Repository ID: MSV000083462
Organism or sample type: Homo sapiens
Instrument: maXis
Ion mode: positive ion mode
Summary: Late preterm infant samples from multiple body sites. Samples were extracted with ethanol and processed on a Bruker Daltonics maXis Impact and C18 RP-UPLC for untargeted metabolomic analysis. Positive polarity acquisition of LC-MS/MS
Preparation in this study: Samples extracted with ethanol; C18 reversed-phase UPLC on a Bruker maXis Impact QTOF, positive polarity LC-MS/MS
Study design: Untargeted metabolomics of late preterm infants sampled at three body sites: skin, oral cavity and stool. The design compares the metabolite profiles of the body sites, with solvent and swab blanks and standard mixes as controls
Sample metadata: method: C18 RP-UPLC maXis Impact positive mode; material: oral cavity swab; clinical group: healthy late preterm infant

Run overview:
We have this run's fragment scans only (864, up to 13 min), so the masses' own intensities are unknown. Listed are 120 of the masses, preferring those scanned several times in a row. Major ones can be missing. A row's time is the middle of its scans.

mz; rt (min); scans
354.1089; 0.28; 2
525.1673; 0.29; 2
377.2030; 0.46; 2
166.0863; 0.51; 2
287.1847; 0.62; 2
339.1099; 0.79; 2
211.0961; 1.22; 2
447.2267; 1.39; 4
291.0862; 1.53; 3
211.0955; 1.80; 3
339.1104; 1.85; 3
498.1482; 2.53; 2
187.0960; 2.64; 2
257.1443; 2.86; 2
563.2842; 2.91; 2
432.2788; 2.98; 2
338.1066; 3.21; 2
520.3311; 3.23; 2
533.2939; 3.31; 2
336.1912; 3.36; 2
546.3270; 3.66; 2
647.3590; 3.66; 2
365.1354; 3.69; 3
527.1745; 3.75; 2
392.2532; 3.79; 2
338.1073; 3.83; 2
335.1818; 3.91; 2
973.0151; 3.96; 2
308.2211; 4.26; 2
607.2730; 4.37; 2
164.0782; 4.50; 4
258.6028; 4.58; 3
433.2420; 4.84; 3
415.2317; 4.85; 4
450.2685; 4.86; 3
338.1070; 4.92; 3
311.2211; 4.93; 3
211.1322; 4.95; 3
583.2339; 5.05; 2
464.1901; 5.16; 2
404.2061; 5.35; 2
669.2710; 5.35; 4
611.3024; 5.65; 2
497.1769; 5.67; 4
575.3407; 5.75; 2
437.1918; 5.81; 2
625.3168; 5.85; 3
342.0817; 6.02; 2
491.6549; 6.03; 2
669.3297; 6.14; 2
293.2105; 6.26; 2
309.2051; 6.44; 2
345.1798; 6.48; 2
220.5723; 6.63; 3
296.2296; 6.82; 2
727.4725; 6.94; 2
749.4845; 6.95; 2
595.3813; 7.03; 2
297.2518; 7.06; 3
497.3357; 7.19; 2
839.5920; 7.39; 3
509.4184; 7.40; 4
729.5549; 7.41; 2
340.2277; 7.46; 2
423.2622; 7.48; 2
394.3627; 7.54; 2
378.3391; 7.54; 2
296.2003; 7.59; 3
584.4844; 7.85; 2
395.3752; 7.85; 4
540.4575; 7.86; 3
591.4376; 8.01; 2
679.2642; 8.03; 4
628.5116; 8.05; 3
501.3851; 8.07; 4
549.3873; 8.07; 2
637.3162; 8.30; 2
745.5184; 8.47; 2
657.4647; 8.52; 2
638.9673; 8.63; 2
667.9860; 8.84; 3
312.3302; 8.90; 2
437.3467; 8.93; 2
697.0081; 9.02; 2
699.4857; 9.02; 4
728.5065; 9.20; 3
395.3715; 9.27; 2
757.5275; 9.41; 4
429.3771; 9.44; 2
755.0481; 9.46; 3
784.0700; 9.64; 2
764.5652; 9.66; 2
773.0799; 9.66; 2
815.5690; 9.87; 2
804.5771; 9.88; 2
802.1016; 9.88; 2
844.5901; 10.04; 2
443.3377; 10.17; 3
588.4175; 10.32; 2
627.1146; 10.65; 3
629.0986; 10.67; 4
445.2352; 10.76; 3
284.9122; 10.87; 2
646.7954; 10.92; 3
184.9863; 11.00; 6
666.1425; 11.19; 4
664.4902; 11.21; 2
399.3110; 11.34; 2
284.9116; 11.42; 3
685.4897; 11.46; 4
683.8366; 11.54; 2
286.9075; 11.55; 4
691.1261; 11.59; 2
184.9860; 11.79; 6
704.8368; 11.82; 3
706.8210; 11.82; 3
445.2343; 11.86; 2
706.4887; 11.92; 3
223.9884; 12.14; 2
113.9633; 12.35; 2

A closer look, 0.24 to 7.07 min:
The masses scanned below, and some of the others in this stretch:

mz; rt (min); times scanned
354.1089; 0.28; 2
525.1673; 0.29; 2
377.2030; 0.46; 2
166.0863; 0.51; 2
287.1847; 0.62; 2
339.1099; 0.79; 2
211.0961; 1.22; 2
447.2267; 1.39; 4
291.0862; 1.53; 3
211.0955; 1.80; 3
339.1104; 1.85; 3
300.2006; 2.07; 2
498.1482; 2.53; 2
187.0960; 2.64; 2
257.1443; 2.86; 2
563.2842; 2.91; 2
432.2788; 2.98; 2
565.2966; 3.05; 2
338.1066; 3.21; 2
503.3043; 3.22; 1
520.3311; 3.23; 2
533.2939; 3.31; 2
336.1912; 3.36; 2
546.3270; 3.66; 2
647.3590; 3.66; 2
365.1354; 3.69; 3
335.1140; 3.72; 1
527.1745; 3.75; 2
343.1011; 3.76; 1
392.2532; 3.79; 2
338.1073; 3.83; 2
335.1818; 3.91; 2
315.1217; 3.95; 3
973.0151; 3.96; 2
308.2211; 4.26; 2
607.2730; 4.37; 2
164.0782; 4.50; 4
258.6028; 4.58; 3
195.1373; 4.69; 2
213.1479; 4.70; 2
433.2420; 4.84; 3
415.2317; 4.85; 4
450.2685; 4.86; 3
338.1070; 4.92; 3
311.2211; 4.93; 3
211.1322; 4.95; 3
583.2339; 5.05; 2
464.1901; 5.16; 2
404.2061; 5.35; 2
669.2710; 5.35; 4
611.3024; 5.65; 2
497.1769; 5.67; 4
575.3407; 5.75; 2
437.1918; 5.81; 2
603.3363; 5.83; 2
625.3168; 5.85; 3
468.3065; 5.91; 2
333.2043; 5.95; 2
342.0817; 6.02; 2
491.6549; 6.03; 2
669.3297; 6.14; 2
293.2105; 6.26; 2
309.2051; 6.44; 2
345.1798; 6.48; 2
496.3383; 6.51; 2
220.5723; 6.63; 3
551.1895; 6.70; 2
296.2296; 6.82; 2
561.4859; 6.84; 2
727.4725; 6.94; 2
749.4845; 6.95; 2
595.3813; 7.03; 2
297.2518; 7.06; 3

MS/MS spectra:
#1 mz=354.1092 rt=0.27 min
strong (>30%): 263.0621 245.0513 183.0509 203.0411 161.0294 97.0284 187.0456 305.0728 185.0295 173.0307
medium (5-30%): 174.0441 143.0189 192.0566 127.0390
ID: Level 4: C16H18F2N3O2S+.

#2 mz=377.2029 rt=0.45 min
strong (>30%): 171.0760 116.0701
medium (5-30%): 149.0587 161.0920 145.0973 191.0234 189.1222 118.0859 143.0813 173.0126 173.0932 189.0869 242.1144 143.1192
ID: Likely formula C15H28N4O7 ([M+H]+, ion C15H29N4O7+). Estimated probability 0.93.
Possible structures for C15H28N4O7 [M+H]+ (probability):
  CC(NC(=O)C(NC(=O)C(N)CO)C(C)O)C(=O)NC(C(=O)O)C(C)C (in silico): 0.20
  none of these: 0.80

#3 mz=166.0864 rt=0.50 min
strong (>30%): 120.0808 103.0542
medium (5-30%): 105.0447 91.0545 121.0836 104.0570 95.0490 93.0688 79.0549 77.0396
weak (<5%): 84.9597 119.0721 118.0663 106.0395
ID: C9H11NO2, seen as [M+H]+. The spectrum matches Phenylalanine, NC(Cc1ccccc1)C(=O)O (MSI level 2).

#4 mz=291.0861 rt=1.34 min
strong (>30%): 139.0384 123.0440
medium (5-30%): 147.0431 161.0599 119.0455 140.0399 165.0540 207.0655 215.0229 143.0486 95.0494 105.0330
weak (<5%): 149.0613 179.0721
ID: Putatively epicatechin (C15H14O6, [M+H]+): c1cc(O)c(O)cc1C1Oc2cc(O)cc(O)c2CC1O Alternative with the same formula: 3`,4,4`,5,7-Pentahydroxyflavan (Oc1cc(O)c2c(c1)OC(c1ccc(O)c(O)c1)CC2O).

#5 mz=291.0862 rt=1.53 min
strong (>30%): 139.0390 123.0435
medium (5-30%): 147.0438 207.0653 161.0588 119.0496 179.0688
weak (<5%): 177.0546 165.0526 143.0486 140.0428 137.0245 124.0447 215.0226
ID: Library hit: epicatechin; C15H14O6; [M+H]+; Oc1cc(O)c2c(c1)OC(c1ccc(O)c(O)c1)C(O)C2. Alternative with the same formula: 3`,4,4`,5,7-Pentahydroxyflavan (Oc1cc(O)c2c(c1)OC(c1ccc(O)c(O)c1)CC2O).

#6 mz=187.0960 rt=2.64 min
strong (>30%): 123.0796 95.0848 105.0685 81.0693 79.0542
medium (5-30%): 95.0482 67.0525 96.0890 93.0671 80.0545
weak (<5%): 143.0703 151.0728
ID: Likely formula C9H14O4 ([M+H]+, ion C9H15O4+). Estimated probability 0.99.

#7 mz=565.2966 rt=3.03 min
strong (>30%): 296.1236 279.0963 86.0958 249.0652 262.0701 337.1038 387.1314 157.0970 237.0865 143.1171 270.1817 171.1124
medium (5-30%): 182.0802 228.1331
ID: Likely formula C26H40N6O8 ([M+H]+, ion C26H41N6O8+). Estimated probability 0.98. Class: Polypeptides.
Possible structures for C26H40N6O8 [M+H]+ (probability):
  CC(C)CC(NC(=O)CNC(=O)C(N)C(C)C)C(=O)NC(CC(N)=O)C(=O)NC(Cc1ccc(O)cc1)C(=O)O (in silico): 0.13
  none of these: 0.87

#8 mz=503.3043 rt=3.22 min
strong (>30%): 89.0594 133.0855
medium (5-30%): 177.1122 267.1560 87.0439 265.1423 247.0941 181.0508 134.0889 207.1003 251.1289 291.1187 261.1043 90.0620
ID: [M+H]+ of C22H46O12: undecaethylene glycol, OCCOCCOCCOCCOCCOCCOCCOCCOCCOCCOCCO. Estimated probability 0.92.
Possible structures for C22H46O12 [M+H]+ (probability):
  undecaethylene glycol, OCCOCCOCCOCCOCCOCCOCCOCCOCCOCCOCCO: 0.92
  none of these: 0.08

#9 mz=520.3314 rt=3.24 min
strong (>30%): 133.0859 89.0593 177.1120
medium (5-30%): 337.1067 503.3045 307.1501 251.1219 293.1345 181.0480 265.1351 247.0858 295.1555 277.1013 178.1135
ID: Elutes with scan 8, and together they fit one molecule, C22H46O12, as [M+H]+ there and [M+NH4]+ here. [M+NH4]+ of C22H46O12: undecaethylene glycol, OCCOCCOCCOCCOCCOCCOCCOCCOCCOCCOCCO. Estimated probability 0.91.
Possible structures for C22H46O12 [M+NH4]+ (probability):
  undecaethylene glycol, OCCOCCOCCOCCOCCOCCOCCOCCOCCOCCOCCO: 0.91
  none of these: 0.09

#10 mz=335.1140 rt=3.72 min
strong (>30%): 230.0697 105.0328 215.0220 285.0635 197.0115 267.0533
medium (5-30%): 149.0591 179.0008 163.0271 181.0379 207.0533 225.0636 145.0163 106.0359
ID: Likely metal adduct ion. Estimated probability 0.66.

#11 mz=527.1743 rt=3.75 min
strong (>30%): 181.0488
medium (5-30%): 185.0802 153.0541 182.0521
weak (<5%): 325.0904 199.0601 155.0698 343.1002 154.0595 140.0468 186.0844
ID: Tentatively COc1cc(C(=O)OCC2OC(Oc3cc(OC)c(OC)c(OC)c3)C(O)C(O)C2O)cc(OC)c1O or a related isomer (C24H30O13, [M+H]+). Estimated probability 0.53.
Possible structures for C24H30O13 [M+H]+ (probability):
  COc1cc(C(=O)OCC2OC(Oc3cc(OC)c(OC)c(OC)c3)C(O)C(O)C2O)cc(OC)c1O: 0.12
  COc1cc(OC)c(OC2OC(COC(=O)c3cc(OC)c(O)c(OC)c3)C(O)C(O)C2O)c(OC)c1 (in silico): 0.04
  none of these: 0.84

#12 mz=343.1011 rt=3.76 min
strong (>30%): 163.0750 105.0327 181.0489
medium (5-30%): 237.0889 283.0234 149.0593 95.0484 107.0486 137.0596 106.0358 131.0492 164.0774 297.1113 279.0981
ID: Precursor loses C6H10O5 to 181.0489. Tentatively COc1cc(C(=O)OCC2OC(O)C(O)C(O)C2O)cc(OC)c1O or a related isomer (C15H20O10, [M+H-H2O]+). This scan alone may not settle the call. Estimated probability 0.50.
Possible structures for C15H20O10 [M+H-H2O]+ (probability):
  COc1cc(C(=O)OCC2OC(O)C(O)C(O)C2O)cc(OC)c1O: 0.24
  Benzoic acid + 1O, 2MeO, O-Hex, COc1cc(C(=O)OC2OC(CO)C(O)C(O)C2O)cc(OC)c1O: 0.07
  COc1cc(C(=O)OC2C(O)OC(CO)C(O)C2O)cc(OC)c1O: 0.04
  COc1cc(C(=O)OC2C(O)C(O)OC(CO)C2O)cc(OC)c1O (in silico): 0.03
  none of these: 0.62

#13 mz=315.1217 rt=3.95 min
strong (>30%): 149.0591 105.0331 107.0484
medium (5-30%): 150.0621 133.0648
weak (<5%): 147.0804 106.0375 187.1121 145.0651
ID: [M+H]+ of C18H18O5: Diethylene glycol dibenzoate, O=C(OCCOCCOC(=O)c1ccccc1)c1ccccc1. Estimated probability 0.91.
Possible structures for C18H18O5 [M+H]+ (probability):
  Diethylene glycol dibenzoate, O=C(OCCOCCOC(=O)c1ccccc1)c1ccccc1: 0.91
  none of these: 0.09

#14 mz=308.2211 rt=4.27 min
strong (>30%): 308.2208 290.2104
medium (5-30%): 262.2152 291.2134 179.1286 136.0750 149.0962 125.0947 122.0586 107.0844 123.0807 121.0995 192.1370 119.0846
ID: Likely formula C18H29NO3 ([M+H]+, ion C18H30NO3+). Estimated probability 0.91.

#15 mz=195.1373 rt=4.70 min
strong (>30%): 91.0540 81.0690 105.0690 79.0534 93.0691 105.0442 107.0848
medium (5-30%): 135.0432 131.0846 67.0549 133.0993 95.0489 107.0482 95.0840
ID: Ion formula C12H19O2+; adduct and structure open. Estimated probability 1.00.

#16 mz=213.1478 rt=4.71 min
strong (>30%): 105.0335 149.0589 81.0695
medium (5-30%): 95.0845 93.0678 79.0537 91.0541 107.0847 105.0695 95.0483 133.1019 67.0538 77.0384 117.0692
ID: Ion formula C12H21O3+; adduct and structure open. Estimated probability 0.99.

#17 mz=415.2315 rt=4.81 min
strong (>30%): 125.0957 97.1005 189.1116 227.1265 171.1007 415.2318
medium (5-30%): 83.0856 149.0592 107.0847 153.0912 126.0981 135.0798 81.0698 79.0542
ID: Ion formula C21H35O8+; adduct and structure open. Estimated probability 0.96.

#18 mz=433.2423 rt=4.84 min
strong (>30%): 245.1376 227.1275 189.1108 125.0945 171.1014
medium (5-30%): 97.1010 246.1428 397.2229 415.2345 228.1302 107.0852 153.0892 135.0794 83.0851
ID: Tentative composition C21H37O9+.

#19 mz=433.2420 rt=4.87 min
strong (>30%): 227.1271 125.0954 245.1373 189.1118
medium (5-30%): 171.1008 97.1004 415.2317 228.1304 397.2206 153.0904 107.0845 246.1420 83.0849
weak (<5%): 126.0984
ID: Tentative composition C21H37O9+.

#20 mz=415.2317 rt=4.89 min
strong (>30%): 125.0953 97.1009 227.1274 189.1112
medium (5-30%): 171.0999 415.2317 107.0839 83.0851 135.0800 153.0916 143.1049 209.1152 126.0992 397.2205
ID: Ion formula C21H35O8+; adduct and structure open. Estimated probability 0.94.

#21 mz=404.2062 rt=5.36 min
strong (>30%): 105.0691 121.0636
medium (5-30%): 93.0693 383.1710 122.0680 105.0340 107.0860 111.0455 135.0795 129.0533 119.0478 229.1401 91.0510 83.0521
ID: Likely formula C22H26O6 ([M+NH4]+, ion C22H30NO6+). Estimated probability 0.90.
Possible structures for C22H26O6 [M+NH4]+ (probability):
  Cc1ccc(C2OC3COC(c4ccc(C)cc4)OC3C(C(O)CO)O2)cc1: 0.47
  Cc1ccc(C2OCC(C(O)C(O)C3COC(c4ccc(C)cc4)O3)O2)cc1: 0.09
  Cc1ccccc1C1OC2COC(c3ccccc3C)OC2C(C(O)CO)O1: 0.04
  Cc1ccc(C2OCC(C3OC(c4ccc(C)cc4)OC3C(O)CO)O2)cc1: 0.03
  none of these: 0.37

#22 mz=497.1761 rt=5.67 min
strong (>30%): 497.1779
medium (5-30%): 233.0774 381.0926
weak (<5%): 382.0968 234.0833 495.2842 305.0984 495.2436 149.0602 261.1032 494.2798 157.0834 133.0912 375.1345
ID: Likely formula C25H30O9 ([M+Na]+, ion C25H30NaO9+). Estimated probability 0.90.

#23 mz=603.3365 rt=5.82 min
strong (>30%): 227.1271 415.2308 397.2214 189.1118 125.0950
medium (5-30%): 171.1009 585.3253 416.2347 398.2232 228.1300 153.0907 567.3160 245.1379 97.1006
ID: Tentative composition C30H51O12+.

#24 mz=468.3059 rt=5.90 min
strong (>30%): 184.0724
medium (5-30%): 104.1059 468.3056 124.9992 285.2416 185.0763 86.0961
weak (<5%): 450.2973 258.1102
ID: lysophosphatidylcholine; LPC 14:0; C22H46NO7P; [M+H]+.

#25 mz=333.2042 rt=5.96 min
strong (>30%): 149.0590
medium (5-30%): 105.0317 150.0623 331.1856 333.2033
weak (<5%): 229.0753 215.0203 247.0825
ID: Ion formula C18H30NaO4+; adduct and structure open. Another ion of the same compound would help confirm this. Estimated probability 0.95.

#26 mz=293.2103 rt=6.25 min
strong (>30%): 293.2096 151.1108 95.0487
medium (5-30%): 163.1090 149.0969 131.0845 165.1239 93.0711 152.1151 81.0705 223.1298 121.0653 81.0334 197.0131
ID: Ion formula C18H29O3+; adduct and structure open. Estimated probability 1.00.

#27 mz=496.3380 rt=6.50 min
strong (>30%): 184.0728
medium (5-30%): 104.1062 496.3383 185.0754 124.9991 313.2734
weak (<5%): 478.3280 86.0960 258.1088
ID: Level 3: LPC 16:0 | C24H50NO7P | [M+H]+.

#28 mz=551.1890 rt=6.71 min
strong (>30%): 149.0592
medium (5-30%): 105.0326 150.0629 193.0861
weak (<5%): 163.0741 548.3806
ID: Ion formula C30H31O10+; adduct and structure open. Estimated probability 0.99.

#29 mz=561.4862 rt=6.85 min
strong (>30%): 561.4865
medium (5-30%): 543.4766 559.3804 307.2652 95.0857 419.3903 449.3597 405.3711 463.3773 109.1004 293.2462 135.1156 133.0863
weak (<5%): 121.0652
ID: Ion formula C36H65O4+; adduct and structure open. Estimated probability 1.00.

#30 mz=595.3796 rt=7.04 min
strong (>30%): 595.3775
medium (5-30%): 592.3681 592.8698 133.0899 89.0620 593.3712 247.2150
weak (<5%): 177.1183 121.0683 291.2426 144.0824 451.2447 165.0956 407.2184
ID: Tentative composition C31H56NaO9+. This scan alone may not settle the call.

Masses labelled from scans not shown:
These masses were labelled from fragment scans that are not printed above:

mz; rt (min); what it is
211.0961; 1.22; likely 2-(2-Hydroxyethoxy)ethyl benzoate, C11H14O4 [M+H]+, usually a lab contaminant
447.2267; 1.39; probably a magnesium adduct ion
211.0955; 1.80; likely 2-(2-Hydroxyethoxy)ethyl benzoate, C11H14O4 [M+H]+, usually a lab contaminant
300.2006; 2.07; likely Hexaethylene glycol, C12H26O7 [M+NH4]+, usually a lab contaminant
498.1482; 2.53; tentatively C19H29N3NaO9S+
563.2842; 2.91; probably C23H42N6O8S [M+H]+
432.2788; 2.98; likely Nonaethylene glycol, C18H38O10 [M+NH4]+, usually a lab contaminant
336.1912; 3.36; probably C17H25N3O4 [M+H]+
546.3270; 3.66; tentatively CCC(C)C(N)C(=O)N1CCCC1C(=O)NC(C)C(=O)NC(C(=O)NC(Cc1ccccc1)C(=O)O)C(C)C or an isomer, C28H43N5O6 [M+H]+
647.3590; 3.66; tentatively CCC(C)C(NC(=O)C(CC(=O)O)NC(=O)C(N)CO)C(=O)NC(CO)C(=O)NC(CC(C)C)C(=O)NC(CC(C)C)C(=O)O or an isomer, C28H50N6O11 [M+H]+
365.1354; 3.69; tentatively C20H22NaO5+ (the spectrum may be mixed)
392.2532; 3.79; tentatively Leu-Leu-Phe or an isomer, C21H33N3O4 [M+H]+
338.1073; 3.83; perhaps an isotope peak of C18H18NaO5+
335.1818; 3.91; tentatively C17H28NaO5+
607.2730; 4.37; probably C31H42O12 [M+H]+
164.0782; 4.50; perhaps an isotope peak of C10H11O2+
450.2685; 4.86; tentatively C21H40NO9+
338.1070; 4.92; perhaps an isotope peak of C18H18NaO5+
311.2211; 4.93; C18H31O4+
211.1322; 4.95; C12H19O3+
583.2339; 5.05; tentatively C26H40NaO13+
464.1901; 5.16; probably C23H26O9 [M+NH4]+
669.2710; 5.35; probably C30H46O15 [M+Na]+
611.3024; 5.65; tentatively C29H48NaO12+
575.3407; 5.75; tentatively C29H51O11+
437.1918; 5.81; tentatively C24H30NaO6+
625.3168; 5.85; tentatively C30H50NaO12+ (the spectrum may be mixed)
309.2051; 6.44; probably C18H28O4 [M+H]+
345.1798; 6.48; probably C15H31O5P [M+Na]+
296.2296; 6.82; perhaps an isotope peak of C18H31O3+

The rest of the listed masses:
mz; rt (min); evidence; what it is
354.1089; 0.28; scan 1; C16H18F2N3O2S+
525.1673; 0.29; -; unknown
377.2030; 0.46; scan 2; probably C15H28N4O7 [M+H]+
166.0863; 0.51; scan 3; putatively Phenylalanine, C9H11NO2 [M+H]+
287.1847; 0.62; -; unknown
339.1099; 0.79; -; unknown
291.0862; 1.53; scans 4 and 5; putatively epicatechin or an isomer, C15H14O6 [M+H]+
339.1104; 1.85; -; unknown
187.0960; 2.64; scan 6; probably C9H14O4 [M+H]+
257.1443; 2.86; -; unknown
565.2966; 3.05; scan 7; probably C26H40N6O8 [M+H]+
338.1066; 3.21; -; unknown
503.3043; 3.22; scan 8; undecaethylene glycol, C22H46O12 [M+H]+, usually a lab contaminant
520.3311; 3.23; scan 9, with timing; probably [M+NH4]+ of the molecule that gives 503.3043 (undecaethylene glycol), usually a lab contaminant
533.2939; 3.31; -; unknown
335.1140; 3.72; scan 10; probably a metal adduct ion
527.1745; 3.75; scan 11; tentatively COc1cc(C(=O)OCC2OC(Oc3cc(OC)c(OC)c(OC)c3)C(O)C(O)C2O)cc(OC)c1O or an isomer, C24H30O13 [M+H]+
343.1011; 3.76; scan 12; tentatively COc1cc(C(=O)OCC2OC(O)C(O)C(O)C2O)cc(OC)c1O or an isomer, C15H20O10 [M+H-H2O]+
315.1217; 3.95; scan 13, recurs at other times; Diethylene glycol dibenzoate, C18H18O5 [M+H]+, usually a lab contaminant (perhaps background, or a peak's tail)
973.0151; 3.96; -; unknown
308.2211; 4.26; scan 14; probably C18H29NO3 [M+H]+
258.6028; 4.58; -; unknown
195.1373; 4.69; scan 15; C12H19O2+
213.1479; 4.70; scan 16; C12H21O3+
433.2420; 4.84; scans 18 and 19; tentatively C21H37O9+
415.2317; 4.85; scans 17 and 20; C21H35O8+
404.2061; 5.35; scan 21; probably C22H26O6 [M+NH4]+
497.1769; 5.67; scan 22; probably C25H30O9 [M+Na]+
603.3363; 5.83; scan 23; tentatively C30H51O12+
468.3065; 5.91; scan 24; LPC 14:0, C22H46NO7P [M+H]+
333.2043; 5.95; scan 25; probably C18H30NaO4+
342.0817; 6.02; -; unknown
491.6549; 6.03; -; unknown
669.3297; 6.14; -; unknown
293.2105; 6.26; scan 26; C18H29O3+
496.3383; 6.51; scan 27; LPC 16:0, C24H50NO7P [M+H]+
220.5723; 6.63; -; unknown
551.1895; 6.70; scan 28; C30H31O10+
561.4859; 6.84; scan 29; C36H65O4+
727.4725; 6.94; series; probably a PEG-type polymer or detergent, in a series 44.026 Da apart in neutral mass
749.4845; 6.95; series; probably a PEG-type polymer or detergent, in a series 44.026 Da apart in neutral mass
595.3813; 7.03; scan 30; tentatively C31H56NaO9+
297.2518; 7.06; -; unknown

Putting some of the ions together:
- At 3.22 min, 2 masses probably come from one molecule, undecaethylene glycol (C22H46O12), usually a lab contaminant: 503.3043 [M+H]+ and 520.3311 [M+NH4]+.